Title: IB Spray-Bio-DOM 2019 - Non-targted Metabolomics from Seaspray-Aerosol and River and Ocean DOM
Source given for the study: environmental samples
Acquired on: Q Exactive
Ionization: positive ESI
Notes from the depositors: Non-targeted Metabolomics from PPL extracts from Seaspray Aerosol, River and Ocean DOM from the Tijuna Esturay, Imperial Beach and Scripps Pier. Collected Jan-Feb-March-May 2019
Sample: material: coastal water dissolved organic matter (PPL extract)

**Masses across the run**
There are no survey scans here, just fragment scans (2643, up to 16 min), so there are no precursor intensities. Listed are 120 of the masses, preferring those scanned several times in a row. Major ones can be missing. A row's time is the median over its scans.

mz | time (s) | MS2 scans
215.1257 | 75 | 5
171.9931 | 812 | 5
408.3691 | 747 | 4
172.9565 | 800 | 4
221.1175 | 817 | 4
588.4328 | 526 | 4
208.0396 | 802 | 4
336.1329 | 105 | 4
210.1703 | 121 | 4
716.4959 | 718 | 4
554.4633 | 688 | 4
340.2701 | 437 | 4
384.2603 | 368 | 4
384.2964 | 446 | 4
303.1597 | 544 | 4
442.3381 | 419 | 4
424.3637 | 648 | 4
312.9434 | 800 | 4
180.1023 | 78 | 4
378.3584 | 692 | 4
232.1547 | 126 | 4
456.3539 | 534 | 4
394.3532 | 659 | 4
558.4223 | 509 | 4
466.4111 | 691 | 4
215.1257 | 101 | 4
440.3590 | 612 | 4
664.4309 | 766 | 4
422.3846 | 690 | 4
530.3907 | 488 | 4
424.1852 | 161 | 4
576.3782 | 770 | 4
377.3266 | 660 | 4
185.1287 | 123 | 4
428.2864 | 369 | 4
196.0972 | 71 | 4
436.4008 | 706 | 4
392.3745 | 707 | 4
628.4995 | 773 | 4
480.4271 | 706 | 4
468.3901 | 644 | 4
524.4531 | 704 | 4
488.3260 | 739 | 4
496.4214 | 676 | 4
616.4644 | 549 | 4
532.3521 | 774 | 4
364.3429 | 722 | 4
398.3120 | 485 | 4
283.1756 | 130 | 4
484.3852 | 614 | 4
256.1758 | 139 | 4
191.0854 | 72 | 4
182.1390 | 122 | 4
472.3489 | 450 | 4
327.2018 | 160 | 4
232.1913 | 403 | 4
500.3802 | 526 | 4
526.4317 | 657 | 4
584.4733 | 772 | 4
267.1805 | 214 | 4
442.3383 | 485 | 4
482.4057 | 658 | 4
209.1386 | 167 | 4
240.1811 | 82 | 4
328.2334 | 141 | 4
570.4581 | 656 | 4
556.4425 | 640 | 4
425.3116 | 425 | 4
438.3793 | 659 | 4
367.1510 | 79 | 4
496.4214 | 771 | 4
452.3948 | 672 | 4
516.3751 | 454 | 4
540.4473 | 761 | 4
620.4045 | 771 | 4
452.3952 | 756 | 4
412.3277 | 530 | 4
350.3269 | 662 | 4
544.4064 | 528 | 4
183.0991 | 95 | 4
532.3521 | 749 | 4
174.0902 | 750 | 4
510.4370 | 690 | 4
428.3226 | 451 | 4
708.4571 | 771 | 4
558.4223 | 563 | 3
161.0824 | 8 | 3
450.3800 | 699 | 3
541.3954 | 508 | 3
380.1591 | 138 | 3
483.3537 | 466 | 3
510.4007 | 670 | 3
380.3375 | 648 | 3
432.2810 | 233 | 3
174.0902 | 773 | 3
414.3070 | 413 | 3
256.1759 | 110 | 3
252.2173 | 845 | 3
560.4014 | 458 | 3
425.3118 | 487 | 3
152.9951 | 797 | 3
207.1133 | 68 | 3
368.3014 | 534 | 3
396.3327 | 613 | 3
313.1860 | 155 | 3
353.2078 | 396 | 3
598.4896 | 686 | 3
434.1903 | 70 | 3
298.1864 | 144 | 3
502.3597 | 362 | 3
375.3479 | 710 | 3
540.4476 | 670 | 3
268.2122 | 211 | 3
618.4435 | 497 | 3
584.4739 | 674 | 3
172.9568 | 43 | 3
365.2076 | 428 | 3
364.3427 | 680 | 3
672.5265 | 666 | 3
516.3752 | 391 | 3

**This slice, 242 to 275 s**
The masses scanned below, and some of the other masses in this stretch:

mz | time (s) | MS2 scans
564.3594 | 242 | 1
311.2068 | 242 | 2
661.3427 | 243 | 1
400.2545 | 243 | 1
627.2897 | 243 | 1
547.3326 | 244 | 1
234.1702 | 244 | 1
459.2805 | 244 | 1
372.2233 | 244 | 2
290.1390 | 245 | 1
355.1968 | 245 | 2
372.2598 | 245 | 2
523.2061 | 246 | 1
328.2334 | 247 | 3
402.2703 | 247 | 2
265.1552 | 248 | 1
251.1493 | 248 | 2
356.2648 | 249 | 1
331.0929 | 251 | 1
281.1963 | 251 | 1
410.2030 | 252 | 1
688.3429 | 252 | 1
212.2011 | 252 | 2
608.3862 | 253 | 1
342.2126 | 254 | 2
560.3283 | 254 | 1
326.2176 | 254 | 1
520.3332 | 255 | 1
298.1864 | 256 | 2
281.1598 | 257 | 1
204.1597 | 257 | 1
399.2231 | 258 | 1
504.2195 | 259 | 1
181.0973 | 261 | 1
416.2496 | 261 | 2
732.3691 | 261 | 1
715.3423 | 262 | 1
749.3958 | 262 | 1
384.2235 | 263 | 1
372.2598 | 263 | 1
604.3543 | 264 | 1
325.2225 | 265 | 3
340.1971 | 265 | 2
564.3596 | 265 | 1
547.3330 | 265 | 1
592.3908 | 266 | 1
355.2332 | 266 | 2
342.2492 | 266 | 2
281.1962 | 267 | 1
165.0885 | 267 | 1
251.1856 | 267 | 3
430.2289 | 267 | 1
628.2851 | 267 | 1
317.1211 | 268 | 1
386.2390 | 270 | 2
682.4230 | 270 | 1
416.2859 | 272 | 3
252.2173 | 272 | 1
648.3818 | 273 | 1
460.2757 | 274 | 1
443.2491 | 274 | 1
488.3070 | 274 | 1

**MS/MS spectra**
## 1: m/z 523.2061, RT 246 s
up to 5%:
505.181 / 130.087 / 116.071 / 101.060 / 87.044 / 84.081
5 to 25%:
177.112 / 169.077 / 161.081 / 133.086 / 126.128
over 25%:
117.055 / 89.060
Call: Candidate ion formulas, none certain: C26H32N2NaO8+, score 0.08. Small ions: 169.077 C11H9N2+, 161.081 C7H13O4+, 126.128 C8H16N+, 117.055 C5H9O3+, 89.060 C4H9O2+. Possible markers: 89.060 (polyethylene glycol unit).

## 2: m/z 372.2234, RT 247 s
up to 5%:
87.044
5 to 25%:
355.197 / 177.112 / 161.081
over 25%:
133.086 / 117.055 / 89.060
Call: [M+NH4]+ of C15H30O9, probably COC(=O)COCCOCCOCCOCCOCCOCCO. Likely class: Carboxylic acids and derivatives.
Possible structures for C15H30O9 [M+NH4]+ (probability):
COC(=O)COCCOCCOCCOCCOCCOCCO (73%)
O=C(O)CCOCCOCCOCCOCCOCCOCCO (5%)
none of these (22%)
Peak assignments:
m/z 355.197 C15H31O9+ (NH3 lost)
m/z 177.112 C8H17O4+ (piece *CCOCCOCCOCCO)
m/z 161.081 C7H13O4+
m/z 117.055 C5H9O3+
m/z 89.060 C4H9O2+ (piece *CCOCCO)

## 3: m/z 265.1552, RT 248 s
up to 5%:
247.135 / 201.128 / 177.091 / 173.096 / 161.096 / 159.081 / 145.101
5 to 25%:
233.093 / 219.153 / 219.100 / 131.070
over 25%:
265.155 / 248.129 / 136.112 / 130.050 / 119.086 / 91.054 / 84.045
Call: Tentatively 2-amino-5-oxo-5-(1-phenylpropan-2-ylamino)pentanoic acid, CC(Cc1ccccc1)NC(=O)CCC(N)C(=O)O or a related isomer (C14H20N2O3, [M+H]+). Likely class: Carboxylic acids and derivatives.
Possible structures for C14H20N2O3 [M+H]+ (probability):
2-amino-5-oxo-5-(1-phenylpropan-2-ylamino)pentanoic acid, CC(Cc1ccccc1)NC(=O)CCC(N)C(=O)O (37%)
none of these (63%)
Peak assignments:
m/z 265.155 C14H21N2O3+ (precursor)
m/z 248.129 C14H18NO3+ (NH3 lost)
m/z 177.091 C11H13O2+ (C3H8N2O lost)
m/z 173.096 C12H13O+ (C2H8N2O2 lost)
m/z 161.096 C11H13O+ (C3H8N2O2 lost)
m/z 159.081 C11H11O+ (C3H10N2O2 lost)
m/z 145.101 C11H13+ (C3H8N2O3 lost)
m/z 136.112 C9H14N+ (C5H7NO3 lost)
m/z 131.070 C6H11O3+ (C8H10N2 lost)
m/z 130.050 C5H8NO3+ (C9H13N lost)
m/z 119.086 C9H11+ (C5H10N2O3 lost)
m/z 91.054 C7H7+ (C7H14N2O3 lost)
m/z 84.045 C4H6NO+ (C10H15NO2 lost)

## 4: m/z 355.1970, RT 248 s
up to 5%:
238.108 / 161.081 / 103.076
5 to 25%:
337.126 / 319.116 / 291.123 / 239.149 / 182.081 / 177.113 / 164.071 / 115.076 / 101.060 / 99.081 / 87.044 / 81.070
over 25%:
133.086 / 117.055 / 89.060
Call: Appears at about the same time as scan 2, and the two masses fit one molecule, C15H30O9, as [M+NH4]+ there and [M+H]+ here. That would make the ion C15H31O9+.
Possible structures for C15H30O9 [M+H]+ (probability):
O=C(O)CCOCCOCCOCCOCCOCCOCCO (8%)
COC(=O)COCCOCCOCCOCCOCCOCCO (8%)
none of these (84%)
Peak assignments:
m/z 239.149 C10H23O6+ (C5H8O3 lost)
m/z 177.113 C8H17O4+ (C7H14O5 lost)
m/z 117.055 C5H9O3+
m/z 115.076 C6H11O2+
m/z 103.076 C5H11O2+
m/z 101.060 C5H9O2+
m/z 99.081 C6H11O+
m/z 89.060 C4H9O2+
m/z 87.044 C4H7O2+
m/z 81.070 C6H9+

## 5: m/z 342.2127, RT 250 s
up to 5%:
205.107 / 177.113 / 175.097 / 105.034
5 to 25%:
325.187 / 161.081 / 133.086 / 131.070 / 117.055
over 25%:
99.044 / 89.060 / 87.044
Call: C14H32NO8+; most likely C14H28O8 as [M+NH4]+. No structure assigned.
Possible structures for C14H28O8 [M+NH4]+ (probability):
COC(=O)CCOCCOCCOCCOCCOCCO (23%)
none of these (77%)
Peak assignments:
m/z 325.187 C14H29O8+ (NH3 lost)
m/z 175.097 C8H15O4+
m/z 161.081 C7H13O4+
m/z 131.070 C6H11O3+
m/z 117.055 C5H9O3+
m/z 105.034 C7H5O+
m/z 99.044 C5H7O2+
m/z 89.060 C4H9O2+
m/z 87.044 C4H7O2+

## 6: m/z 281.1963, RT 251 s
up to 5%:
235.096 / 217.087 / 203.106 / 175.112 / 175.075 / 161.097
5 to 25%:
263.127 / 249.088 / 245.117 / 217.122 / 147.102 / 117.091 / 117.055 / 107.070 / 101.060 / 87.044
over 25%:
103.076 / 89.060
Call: C13H29O6+; most likely C13H28O6 as [M+H]+. No structure assigned. Likely class: Organooxygen compounds.
Peak assignments:
m/z 147.102 C7H15O3+ (C6H14O3 lost)
m/z 117.091 C6H13O2+ (C7H16O4 lost)
m/z 117.055 C5H9O3+
m/z 107.070 C4H11O3+ (C9H18O3 lost)
m/z 103.076 C5H11O2+ (C8H18O4 lost)
m/z 101.060 C5H9O2+
m/z 89.060 C4H9O2+ (C9H20O4 lost)
m/z 87.044 C4H7O2+

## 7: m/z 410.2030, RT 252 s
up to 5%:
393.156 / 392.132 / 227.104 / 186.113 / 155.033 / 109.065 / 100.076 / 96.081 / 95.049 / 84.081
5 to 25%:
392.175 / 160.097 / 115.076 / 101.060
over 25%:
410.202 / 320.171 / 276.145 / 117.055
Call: Best ion formula, uncertain: C17H32NO10+.
Peak assignments:
m/z 410.202 C17H32NO10+ (precursor)
m/z 320.171 C14H26NO7+ (C3H6O3 lost)
m/z 276.145 C12H22NO6+ (C5H10O4 lost)
m/z 186.113 C9H16NO3+
m/z 160.097 C7H14NO3+
m/z 117.055 C5H9O3+
m/z 115.076 C6H11O2+
m/z 101.060 C5H9O2+
m/z 100.076 C5H10NO+
m/z 96.081 C6H10N+
m/z 84.081 C5H10N+

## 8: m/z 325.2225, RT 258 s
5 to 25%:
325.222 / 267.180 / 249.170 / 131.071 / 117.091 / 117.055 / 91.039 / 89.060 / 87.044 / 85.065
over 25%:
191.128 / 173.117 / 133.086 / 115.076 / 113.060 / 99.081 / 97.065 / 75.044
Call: C15H33O7+; most likely C15H32O7 as [M+H]+. No structure assigned.
Possible structures for C15H32O7 [M+H]+ (probability):
CC(O)COCC(COCC(C)OCC(C)O)OCC(C)O (12%)
CC(O)COC(C)COCC(O)COC(C)COC(C)CO (5%)
none of these (83%)
Peak assignments:
m/z 325.222 C15H33O7+ (precursor)
m/z 267.180 C12H27O6+ (C3H6O lost)
m/z 249.170 C12H25O5+ (C3H8O2 lost)
m/z 191.128 C9H19O4+ (C6H14O3 lost)
m/z 173.117 C9H17O3+
m/z 131.071 C6H11O3+
m/z 117.091 C6H13O2+
m/z 117.055 C5H9O3+
m/z 115.076 C6H11O2+
m/z 113.060 C6H9O2+
m/z 99.081 C6H11O+
m/z 97.065 C6H9O+
m/z 91.039 C3H7O3+
m/z 89.060 C4H9O2+
m/z 87.044 C4H7O2+
m/z 85.065 C5H9O+
m/z 75.044 C3H7O2+

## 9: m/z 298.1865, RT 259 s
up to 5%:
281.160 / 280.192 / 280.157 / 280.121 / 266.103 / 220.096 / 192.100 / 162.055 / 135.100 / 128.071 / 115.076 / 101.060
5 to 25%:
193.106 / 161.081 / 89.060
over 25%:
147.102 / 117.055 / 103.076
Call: C12H28NO7+; most likely C12H24O7 as [M+NH4]+. No structure assigned.
Peak assignments:
m/z 281.160 C12H25O7+ (NH3 lost)
m/z 161.081 C7H13O4+
m/z 147.102 C7H15O3+ (C5H13NO4 lost)
m/z 117.055 C5H9O3+
m/z 115.076 C6H11O2+
m/z 103.076 C5H11O2+ (C7H17NO5 lost)
m/z 101.060 C5H9O2+
m/z 89.060 C4H9O2+

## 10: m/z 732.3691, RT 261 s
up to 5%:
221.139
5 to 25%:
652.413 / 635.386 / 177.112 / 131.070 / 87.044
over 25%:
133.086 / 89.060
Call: [M+NH4]+ of C28H58O18S; best candidate, uncertain: O=S(=O)(O)OCCOCCOCCOCCOCCOCCOCCOCCOCCOCCOCCOCCOCCOCCO.
Possible structures for C28H58O18S [M+NH4]+ (probability):
O=S(=O)(O)OCCOCCOCCOCCOCCOCCOCCOCCOCCOCCOCCOCCOCCOCCO (68%)
none of these (32%)
Peak assignments:
m/z 635.386 C28H59O15+ (H3NO3S lost)
m/z 177.112 C8H17O4+
m/z 131.070 C6H11O3+
m/z 89.060 C4H9O2+
m/z 87.044 C4H7O2+

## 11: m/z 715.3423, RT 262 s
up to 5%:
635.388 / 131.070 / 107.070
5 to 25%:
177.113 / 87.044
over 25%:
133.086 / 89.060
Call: Appears at about the same time as scan 10, and together they fit one molecule, C28H58O18S, as [M+NH4]+ there and [M+H]+ here. So this ion is probably C28H59O18S+.
Possible structures for C28H58O18S [M+H]+ (probability):
O=S(=O)(O)OCCOCCOCCOCCOCCOCCOCCOCCOCCOCCOCCOCCOCCOCCO (46%)
O=S(=O)(OCCOCCOCCOCCOCCOCCOCCO)OCCOCCOCCOCCOCCOCCOCCO (in silico) (3%)
none of these (51%)
Peak assignments:
m/z 177.113 C8H17O4+
m/z 131.070 C6H11O3+
m/z 89.060 C4H9O2+
m/z 87.044 C4H7O2+

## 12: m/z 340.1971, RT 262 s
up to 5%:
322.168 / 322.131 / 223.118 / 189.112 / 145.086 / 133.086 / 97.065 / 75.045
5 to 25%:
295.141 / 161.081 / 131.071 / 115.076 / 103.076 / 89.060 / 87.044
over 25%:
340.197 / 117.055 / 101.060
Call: C14H30NO8+; most likely C14H26O8 as [M+NH4]+. No structure assigned.
Possible structures for C14H26O8 [M+NH4]+ (probability):
CCOC(=O)CCOCCOCCOCCOCCC(=O)O (16%)
CCOC(=O)CCOCCOCCOCCOCC(=O)OC (13%)
none of these (71%)
Peak assignments:
m/z 340.197 C14H30NO8+ (precursor)
m/z 161.081 C7H13O4+ (C7H17NO4 lost)
m/z 131.071 C6H11O3+
m/z 117.055 C5H9O3+
m/z 115.076 C6H11O2+
m/z 103.076 C5H11O2+
m/z 101.060 C5H9O2+
m/z 97.065 C6H9O+
m/z 89.060 C4H9O2+
m/z 87.044 C4H7O2+

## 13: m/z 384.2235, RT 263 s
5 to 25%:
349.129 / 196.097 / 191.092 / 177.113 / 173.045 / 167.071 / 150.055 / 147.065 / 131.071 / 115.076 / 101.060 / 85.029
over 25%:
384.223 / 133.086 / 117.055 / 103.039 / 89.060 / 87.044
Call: Composition C16H34NO9+; not identified further.
Peak assignments:
m/z 384.223 C16H34NO9+ (precursor)
m/z 196.097 C10H14NO3+
m/z 191.092 C8H15O5+ (C8H19NO4 lost)
m/z 177.113 C8H17O4+
m/z 173.045 C7H9O5+
m/z 167.071 C9H11O3+
m/z 150.055 C8H8NO2+
m/z 147.065 C6H11O4+
m/z 131.071 C6H11O3+
m/z 117.055 C5H9O3+
m/z 115.076 C6H11O2+
m/z 103.039 C4H7O3+
m/z 101.060 C5H9O2+
m/z 89.060 C4H9O2+
m/z 87.044 C4H7O2+
m/z 85.029 C4H5O2+

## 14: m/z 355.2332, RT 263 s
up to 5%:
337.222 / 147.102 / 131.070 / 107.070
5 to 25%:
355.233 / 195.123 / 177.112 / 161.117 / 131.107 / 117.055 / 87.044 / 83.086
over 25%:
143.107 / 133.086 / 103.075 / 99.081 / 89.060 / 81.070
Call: C16H35O8+; most likely C16H34O8 as [M+H]+. No structure assigned.
Peak assignments:
m/z 355.233 C16H35O8+ (precursor)
m/z 195.123 C8H19O5+ (C8H16O3 lost)
m/z 177.112 C8H17O4+ (C8H18O4 lost)
m/z 161.117 C8H17O3+ (C8H18O5 lost)
m/z 147.102 C7H15O3+
m/z 143.107 C8H15O2+
m/z 131.107 C7H15O2+
m/z 117.055 C5H9O3+
m/z 107.070 C4H11O3+
m/z 103.075 C5H11O2+
m/z 99.081 C6H11O+
m/z 89.060 C4H9O2+
m/z 87.044 C4H7O2+
m/z 83.086 C6H11+
m/z 81.070 C6H9+

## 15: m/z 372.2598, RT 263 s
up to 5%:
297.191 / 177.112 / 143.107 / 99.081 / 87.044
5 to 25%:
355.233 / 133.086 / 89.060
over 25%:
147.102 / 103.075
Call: Appears at about the same time as scan 14, and together they fit one molecule, C16H34O8, as [M+H]+ there and [M+NH4]+ here. [M+NH4]+ of C16H34O8, probably COCCOCCOCCOCCOCCOCCOCCOC. Likely class: Organooxygen compounds.
Possible structures for C16H34O8 [M+NH4]+ (probability):
COCCOCCOCCOCCOCCOCCOCCOC (79%)
none of these (21%)
Peak assignments:
m/z 355.233 C16H35O8+ (NH3 lost)
m/z 147.102 C7H15O3+ (piece *CCOCCOCCOC)
m/z 143.107 C8H15O2+
m/z 103.075 C5H11O2+ (piece *CCOCCOC)
m/z 89.060 C4H9O2+ (piece *COCCOC)

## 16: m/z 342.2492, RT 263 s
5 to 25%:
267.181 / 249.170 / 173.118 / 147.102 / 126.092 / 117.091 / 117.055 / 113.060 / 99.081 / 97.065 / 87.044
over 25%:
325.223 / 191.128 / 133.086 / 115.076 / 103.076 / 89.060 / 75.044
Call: Elutes with scan 8, and the two masses fit one molecule, C15H32O7, as [M+H]+ there and [M+NH4]+ here. The ion is then C15H36NO7+.
Peak assignments:
m/z 325.223 C15H33O7+ (NH3 lost)
m/z 267.181 C12H27O6+ (C3H9NO lost)
m/z 249.170 C12H25O5+
m/z 173.118 C9H17O3+
m/z 147.102 C7H15O3+
m/z 117.091 C6H13O2+
m/z 117.055 C5H9O3+
m/z 115.076 C6H11O2+
m/z 113.060 C6H9O2+
m/z 103.076 C5H11O2+
m/z 99.081 C6H11O+
m/z 97.065 C6H9O+
m/z 89.060 C4H9O2+
m/z 87.044 C4H7O2+
m/z 75.044 C3H7O2+

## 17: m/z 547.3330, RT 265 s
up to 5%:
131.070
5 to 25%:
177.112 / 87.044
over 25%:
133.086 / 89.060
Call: [M+H]+ of C24H50O13, probably dodecaethylene glycol, OCCOCCOCCOCCOCCOCCOCCOCCOCCOCCOCCOCCO. Likely class: Organooxygen compounds.
Possible structures for C24H50O13 [M+H]+ (probability):
dodecaethylene glycol, OCCOCCOCCOCCOCCOCCOCCOCCOCCOCCOCCOCCO (84%)
none of these (16%)
Peak assignments:
m/z 177.112 C8H17O4+ (piece *CCOCCOCCOCCO)
m/z 89.060 C4H9O2+ (piece *CCOCCO)
m/z 87.044 C4H7O2+

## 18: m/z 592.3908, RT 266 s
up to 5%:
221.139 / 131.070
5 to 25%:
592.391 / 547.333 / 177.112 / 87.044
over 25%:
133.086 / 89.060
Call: C26H58NO13+; most likely C26H54O13 as [M+NH4]+. No structure assigned. Likely class: Organooxygen compounds.
Possible structures for C26H54O13 [M+NH4]+ (probability):
CCOCCOCCOCCOCCOCCOCCOCCOCCOCCOCCOCCOCCO (43%)
OCCOCCOCCOCCOCCOCCCCOCCOCCOCCOCCOCCOCCO (5%)
none of these (52%)
Peak assignments:
m/z 592.391 C26H58NO13+ (precursor)
m/z 547.333 C24H51O13+ (C2H7N lost)
m/z 177.112 C8H17O4+
m/z 131.070 C6H11O3+
m/z 89.060 C4H9O2+
m/z 87.044 C4H7O2+

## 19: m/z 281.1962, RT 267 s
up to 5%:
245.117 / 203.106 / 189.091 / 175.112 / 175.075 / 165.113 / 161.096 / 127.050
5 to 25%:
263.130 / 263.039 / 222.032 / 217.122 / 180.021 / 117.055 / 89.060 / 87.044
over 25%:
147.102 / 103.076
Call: C13H29O6+; most likely C13H28O6 as [M+H]+. No structure assigned.
Peak assignments:
m/z 165.113 C7H17O4+ (C6H12O2 lost)
m/z 147.102 C7H15O3+ (C6H14O3 lost)
m/z 117.055 C5H9O3+
m/z 103.076 C5H11O2+ (C8H18O4 lost)
m/z 89.060 C4H9O2+ (C9H20O4 lost)
m/z 87.044 C4H7O2+

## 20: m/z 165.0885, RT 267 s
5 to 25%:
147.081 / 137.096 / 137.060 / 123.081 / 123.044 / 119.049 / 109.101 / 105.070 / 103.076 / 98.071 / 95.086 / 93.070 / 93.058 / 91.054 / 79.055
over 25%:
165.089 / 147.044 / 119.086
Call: Small ions: 123.081 C8H11O+, 109.101 C8H13+, 103.076 C5H11O2+, 98.071 C4H8N3+, 95.086 C7H11+, 93.070 C7H9+, 91.054 C7H7+. Possible markers: 91.054 (benzyl or tropylium).

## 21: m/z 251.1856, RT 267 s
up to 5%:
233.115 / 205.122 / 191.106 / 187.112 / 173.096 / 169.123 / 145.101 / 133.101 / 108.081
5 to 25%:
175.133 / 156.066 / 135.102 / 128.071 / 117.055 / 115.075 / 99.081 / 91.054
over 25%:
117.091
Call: C12H27O5+; most likely C12H26O5 as [M+H]+. No structure assigned. Likely class: Organooxygen compounds.
Peak assignments:
m/z 175.133 C9H19O3+ (C3H8O2 lost)
m/z 135.102 C6H15O3+ (C6H12O2 lost)
m/z 117.091 C6H13O2+ (C6H14O3 lost)
m/z 117.055 C5H9O3+
m/z 115.075 C6H11O2+
m/z 99.081 C6H11O+
m/z 91.054 C7H7+

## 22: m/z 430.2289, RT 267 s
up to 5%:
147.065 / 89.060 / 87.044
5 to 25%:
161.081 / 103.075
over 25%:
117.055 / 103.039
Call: [M+NH4]+ of C17H32O11, probably COC(=O)COCCOCCOCCOCCOCCOCCOCC(=O)O.
Possible structures for C17H32O11 [M+NH4]+ (probability):
COC(=O)COCCOCCOCCOCCOCCOCCOCC(=O)O (74%)
none of these (26%)
Peak assignments:
m/z 161.081 C7H13O4+ (piece *CCOCCOCC(=O)OC)
m/z 147.065 C6H11O4+
m/z 117.055 C5H9O3+ (piece *CCOCC(=O)OC)
m/z 103.075 C5H11O2+
m/z 103.039 C4H7O3+
m/z 89.060 C4H9O2+
m/z 87.044 C4H7O2+

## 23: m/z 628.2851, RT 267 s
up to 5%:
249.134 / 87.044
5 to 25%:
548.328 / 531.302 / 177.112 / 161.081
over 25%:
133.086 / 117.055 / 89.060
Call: Candidate ion formulas, none certain: C23H50NO16S+, score 0.11. Losses from the precursor: SO3 to 548.328. Small ions: 161.081 C7H13O4+, 117.055 C5H9O3+, 89.060 C4H9O2+. Possible markers: 89.060 (polyethylene glycol unit).

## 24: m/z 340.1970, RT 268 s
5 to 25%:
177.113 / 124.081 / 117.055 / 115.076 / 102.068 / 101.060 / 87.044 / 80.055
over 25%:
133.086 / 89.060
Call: C14H30NO8+; most likely C14H26O8 as [M+NH4]+. No structure assigned. A better scan would help confirm this.
Peak assignments:
m/z 177.113 C8H17O4+ (C6H13NO4 lost)
m/z 117.055 C5H9O3+
m/z 115.076 C6H11O2+
m/z 101.060 C5H9O2+
m/z 89.060 C4H9O2+
m/z 87.044 C4H7O2+

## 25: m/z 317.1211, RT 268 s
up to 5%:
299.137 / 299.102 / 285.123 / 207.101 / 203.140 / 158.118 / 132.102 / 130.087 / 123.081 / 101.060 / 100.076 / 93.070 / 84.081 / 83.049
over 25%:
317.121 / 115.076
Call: C12H22NaO8+; most likely C12H22O8 as [M+Na]+. No structure assigned. This ion alone may not settle the call.
Peak assignments:
m/z 317.121 C12H22NaO8+ (precursor)
m/z 115.076 C6H11O2+
m/z 101.060 C5H9O2+
m/z 93.070 C7H9+

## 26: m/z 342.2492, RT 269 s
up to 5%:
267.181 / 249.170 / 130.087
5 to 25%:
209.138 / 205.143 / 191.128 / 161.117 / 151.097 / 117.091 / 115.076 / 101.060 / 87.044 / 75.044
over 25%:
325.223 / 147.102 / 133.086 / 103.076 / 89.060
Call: Comes out with scan 8, and the two masses fit one molecule, C15H32O7, as [M+H]+ there and [M+NH4]+ here. So this ion is probably C15H36NO7+.
Peak assignments:
m/z 325.223 C15H33O7+ (NH3 lost)
m/z 267.181 C12H27O6+ (C3H9NO lost)
m/z 249.170 C12H25O5+
m/z 209.138 C9H21O5+ (C6H15NO2 lost)
m/z 161.117 C8H17O3+
m/z 151.097 C6H15O4+ (C9H21NO3 lost)
m/z 147.102 C7H15O3+
m/z 117.091 C6H13O2+
m/z 115.076 C6H11O2+
m/z 103.076 C5H11O2+
m/z 101.060 C5H9O2+
m/z 89.060 C4H9O2+
m/z 87.044 C4H7O2+
m/z 75.044 C3H7O2+

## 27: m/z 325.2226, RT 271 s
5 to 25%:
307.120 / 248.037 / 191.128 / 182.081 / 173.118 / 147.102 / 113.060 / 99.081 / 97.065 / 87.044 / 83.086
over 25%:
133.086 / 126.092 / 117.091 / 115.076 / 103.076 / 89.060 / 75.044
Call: C15H33O7+; most likely C15H32O7 as [M+H]+. No structure assigned.
Peak assignments:
m/z 191.128 C9H19O4+ (C6H14O3 lost)
m/z 173.118 C9H17O3+
m/z 147.102 C7H15O3+ (C8H18O4 lost)
m/z 117.091 C6H13O2+
m/z 115.076 C6H11O2+
m/z 113.060 C6H9O2+
m/z 103.076 C5H11O2+
m/z 99.081 C6H11O+
m/z 97.065 C6H9O+
m/z 89.060 C4H9O2+
m/z 87.044 C4H7O2+
m/z 83.086 C6H11+
m/z 75.044 C3H7O2+

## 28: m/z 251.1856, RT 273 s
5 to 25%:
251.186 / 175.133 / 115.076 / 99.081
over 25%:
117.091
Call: C12H27O5+; most likely C12H26O5 as [M+H]+. No structure assigned. Likely class: Organooxygen compounds.
Possible structures for C12H26O5 [M+H]+ (probability):
CC(O)COCC(C)OC(C)COCC(C)O (29%)
Tetrapropylene glycol, CC(O)COC(C)COC(C)COC(C)CO (18%)
CC(O)COC(C)COCC(C)OCC(C)O (17%)
1-[2-[2-(2-hydroxypropoxy)propoxy]propoxy]propan-2-ol, CC(O)COCC(C)OCC(C)OCC(C)O (9%)
3-[3-[3-(3-hydroxypropoxy)propoxy]propoxy]propan-1-ol, OCCCOCCCOCCCOCCCO (9%)
none of these (18%)
Peak assignments:
m/z 251.186 C12H27O5+ (precursor)
m/z 175.133 C9H19O3+ (C3H8O2 lost)
m/z 117.091 C6H13O2+ (C6H14O3 lost)
m/z 115.076 C6H11O2+
m/z 99.081 C6H11O+

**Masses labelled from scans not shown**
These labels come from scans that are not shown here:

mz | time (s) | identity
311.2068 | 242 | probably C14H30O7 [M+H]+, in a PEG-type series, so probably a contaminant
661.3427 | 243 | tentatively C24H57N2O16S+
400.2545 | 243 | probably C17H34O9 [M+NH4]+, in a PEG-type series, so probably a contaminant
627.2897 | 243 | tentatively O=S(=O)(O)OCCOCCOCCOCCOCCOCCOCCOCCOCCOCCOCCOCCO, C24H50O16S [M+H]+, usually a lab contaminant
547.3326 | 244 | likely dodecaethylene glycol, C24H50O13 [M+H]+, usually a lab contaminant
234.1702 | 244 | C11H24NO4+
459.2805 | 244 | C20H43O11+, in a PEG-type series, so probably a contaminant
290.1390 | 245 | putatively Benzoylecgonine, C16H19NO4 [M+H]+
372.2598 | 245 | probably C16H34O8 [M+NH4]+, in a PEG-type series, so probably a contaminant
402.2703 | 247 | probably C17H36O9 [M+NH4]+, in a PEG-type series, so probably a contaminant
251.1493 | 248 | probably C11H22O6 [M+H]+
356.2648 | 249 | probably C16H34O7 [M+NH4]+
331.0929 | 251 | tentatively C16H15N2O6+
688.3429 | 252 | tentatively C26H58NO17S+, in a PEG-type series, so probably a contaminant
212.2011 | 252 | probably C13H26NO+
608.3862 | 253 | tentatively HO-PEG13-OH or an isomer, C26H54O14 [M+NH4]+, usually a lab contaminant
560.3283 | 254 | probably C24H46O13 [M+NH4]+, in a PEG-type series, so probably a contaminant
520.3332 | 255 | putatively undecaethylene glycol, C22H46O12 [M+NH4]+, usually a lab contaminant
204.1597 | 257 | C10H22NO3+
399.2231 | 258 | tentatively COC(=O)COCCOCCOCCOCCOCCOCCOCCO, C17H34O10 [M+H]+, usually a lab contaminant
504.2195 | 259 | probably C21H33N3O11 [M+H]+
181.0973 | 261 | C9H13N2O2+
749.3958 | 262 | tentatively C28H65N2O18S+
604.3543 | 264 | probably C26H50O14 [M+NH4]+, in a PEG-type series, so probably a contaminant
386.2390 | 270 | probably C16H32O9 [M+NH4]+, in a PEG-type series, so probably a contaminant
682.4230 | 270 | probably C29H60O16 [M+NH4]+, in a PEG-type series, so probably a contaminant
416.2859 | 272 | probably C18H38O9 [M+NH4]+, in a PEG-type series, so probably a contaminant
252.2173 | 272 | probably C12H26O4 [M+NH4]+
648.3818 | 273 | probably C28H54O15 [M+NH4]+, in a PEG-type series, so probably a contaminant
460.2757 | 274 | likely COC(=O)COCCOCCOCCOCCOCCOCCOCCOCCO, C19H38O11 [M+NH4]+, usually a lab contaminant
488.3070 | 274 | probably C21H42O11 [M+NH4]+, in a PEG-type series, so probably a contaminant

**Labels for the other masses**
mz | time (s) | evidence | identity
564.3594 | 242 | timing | probably [M+NH4]+ of the molecule that gives 547.3326 (likely dodecaethylene glycol), usually a lab contaminant
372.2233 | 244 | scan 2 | likely COC(=O)COCCOCCOCCOCCOCCOCCO, C15H30O9 [M+NH4]+, usually a lab contaminant
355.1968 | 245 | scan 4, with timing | probably [M+H]+ of the molecule that gives 372.2233 (likely COC(=O)COCCOCCOCCOCCOCCOCCO), usually a lab contaminant
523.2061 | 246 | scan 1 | unassigned
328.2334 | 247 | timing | probably [M+NH4]+ of the molecule that gives 311.2068 (C14H30O7), in a PEG-type series, so probably a contaminant
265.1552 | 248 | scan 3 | tentatively 2-amino-5-oxo-5-(1-phenylpropan-2-ylamino)pentanoic acid or an isomer, C14H20N2O3 [M+H]+
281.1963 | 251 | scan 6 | probably C13H28O6 [M+H]+
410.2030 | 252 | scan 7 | tentatively C17H32NO10+
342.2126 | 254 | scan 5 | probably C14H28O8 [M+NH4]+
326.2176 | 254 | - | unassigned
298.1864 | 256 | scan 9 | probably C12H24O7 [M+NH4]+, in a PEG-type series, so probably a contaminant
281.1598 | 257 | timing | probably [M+H]+ of the molecule that gives 298.1864 (C12H24O7), in a PEG-type series, so probably a contaminant
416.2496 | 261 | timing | probably [M+NH4]+ of the molecule that gives 399.2231 (tentatively COC(=O)COCCOCCOCCOCCOCCOCCOCCO), usually a lab contaminant
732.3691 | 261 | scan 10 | tentatively O=S(=O)(O)OCCOCCOCCOCCOCCOCCOCCOCCOCCOCCOCCOCCOCCOCCO, C28H58O18S [M+NH4]+, usually a lab contaminant
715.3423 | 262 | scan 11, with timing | probably [M+H]+ of the molecule that gives 732.3691 (C28H58O18S), usually a lab contaminant
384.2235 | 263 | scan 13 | C16H34NO9+, in a PEG-type series, so probably a contaminant
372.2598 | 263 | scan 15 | likely COCCOCCOCCOCCOCCOCCOCCOC, C16H34O8 [M+NH4]+, usually a lab contaminant
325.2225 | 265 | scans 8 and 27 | probably C15H32O7 [M+H]+
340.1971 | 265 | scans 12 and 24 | probably C14H26O8 [M+NH4]+, in a PEG-type series, so probably a contaminant
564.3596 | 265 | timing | probably [M+NH4]+ of the molecule that gives 547.3330 (likely dodecaethylene glycol), usually a lab contaminant
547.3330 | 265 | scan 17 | likely dodecaethylene glycol, C24H50O13 [M+H]+, usually a lab contaminant
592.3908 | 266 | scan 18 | probably C26H54O13 [M+NH4]+, in a PEG-type series, so probably a contaminant
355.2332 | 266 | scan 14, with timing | probably [M+H]+ of the molecule that gives 372.2598 (likely COCCOCCOCCOCCOCCOCCOCCOC), usually a lab contaminant
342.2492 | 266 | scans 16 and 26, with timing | probably [M+NH4]+ of the molecule that gives 325.2225 (C15H32O7)
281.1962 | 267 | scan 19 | probably C13H28O6 [M+H]+
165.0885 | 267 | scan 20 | unassigned
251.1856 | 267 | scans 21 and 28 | probably C12H26O5 [M+H]+
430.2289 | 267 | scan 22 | likely COC(=O)COCCOCCOCCOCCOCCOCCOCC(=O)O, C17H32O11 [M+NH4]+, usually a lab contaminant
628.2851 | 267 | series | probably a PEG-type polymer or detergent, one of a series with steps of C2H4O
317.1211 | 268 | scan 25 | probably C12H22O8 [M+Na]+
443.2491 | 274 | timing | probably [M+H]+ of the molecule that gives 460.2757 (likely COC(=O)COCCOCCOCCOCCOCCOCCOCCOCCO), usually a lab contaminant

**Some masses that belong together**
- At 242 s, 2 masses probably come from one molecule, C14H30O7, in a PEG-type series, so probably a contaminant: 311.2068 [M+H]+ and 328.2334 [M+NH4]+.
- At 244 s, 2 masses probably come from one molecule, likely dodecaethylene glycol (C24H50O13), usually a lab contaminant: 547.3326 [M+H]+ and 564.3594 [M+NH4]+.
- At 244 s, 2 masses probably come from one molecule, likely COC(=O)COCCOCCOCCOCCOCCOCCO (C15H30O9), usually a lab contaminant: 372.2233 [M+NH4]+ and 355.1968 [M+H]+.
- At 256 s, 2 masses probably come from one molecule, C12H24O7, in a PEG-type series, so probably a contaminant: 298.1864 [M+NH4]+ and 281.1598 [M+H]+.
- At 258 s, 2 masses probably come from one molecule, tentatively COC(=O)COCCOCCOCCOCCOCCOCCOCCO (C17H34O10), usually a lab contaminant: 399.2231 [M+H]+ and 416.2496 [M+NH4]+.
- At 261 s, 2 masses probably come from one molecule, tentatively O=S(=O)(O)OCCOCCOCCOCCOCCOCCOCCOCCOCCOCCOCCOCCOCCOCCO (C28H58O18S), usually a lab contaminant: 732.3691 [M+NH4]+ and 715.3423 [M+H]+.
- At 263 s, 2 masses probably come from one molecule, likely COCCOCCOCCOCCOCCOCCOCCOC (C16H34O8), usually a lab contaminant: 372.2598 [M+NH4]+ and 355.2332 [M+H]+.
- At 265 s, 2 masses probably come from one molecule, C15H32O7: 325.2225 [M+H]+ and 342.2492 [M+NH4]+.
- At 265 s, 2 masses probably come from one molecule, likely dodecaethylene glycol (C24H50O13), usually a lab contaminant: 547.3330 [M+H]+ and 564.3596 [M+NH4]+.
- At 274 s, 2 masses probably come from one molecule, likely COC(=O)COCCOCCOCCOCCOCCOCCOCCOCCO (C19H38O11), usually a lab contaminant: 460.2757 [M+NH4]+ and 443.2491 [M+H]+.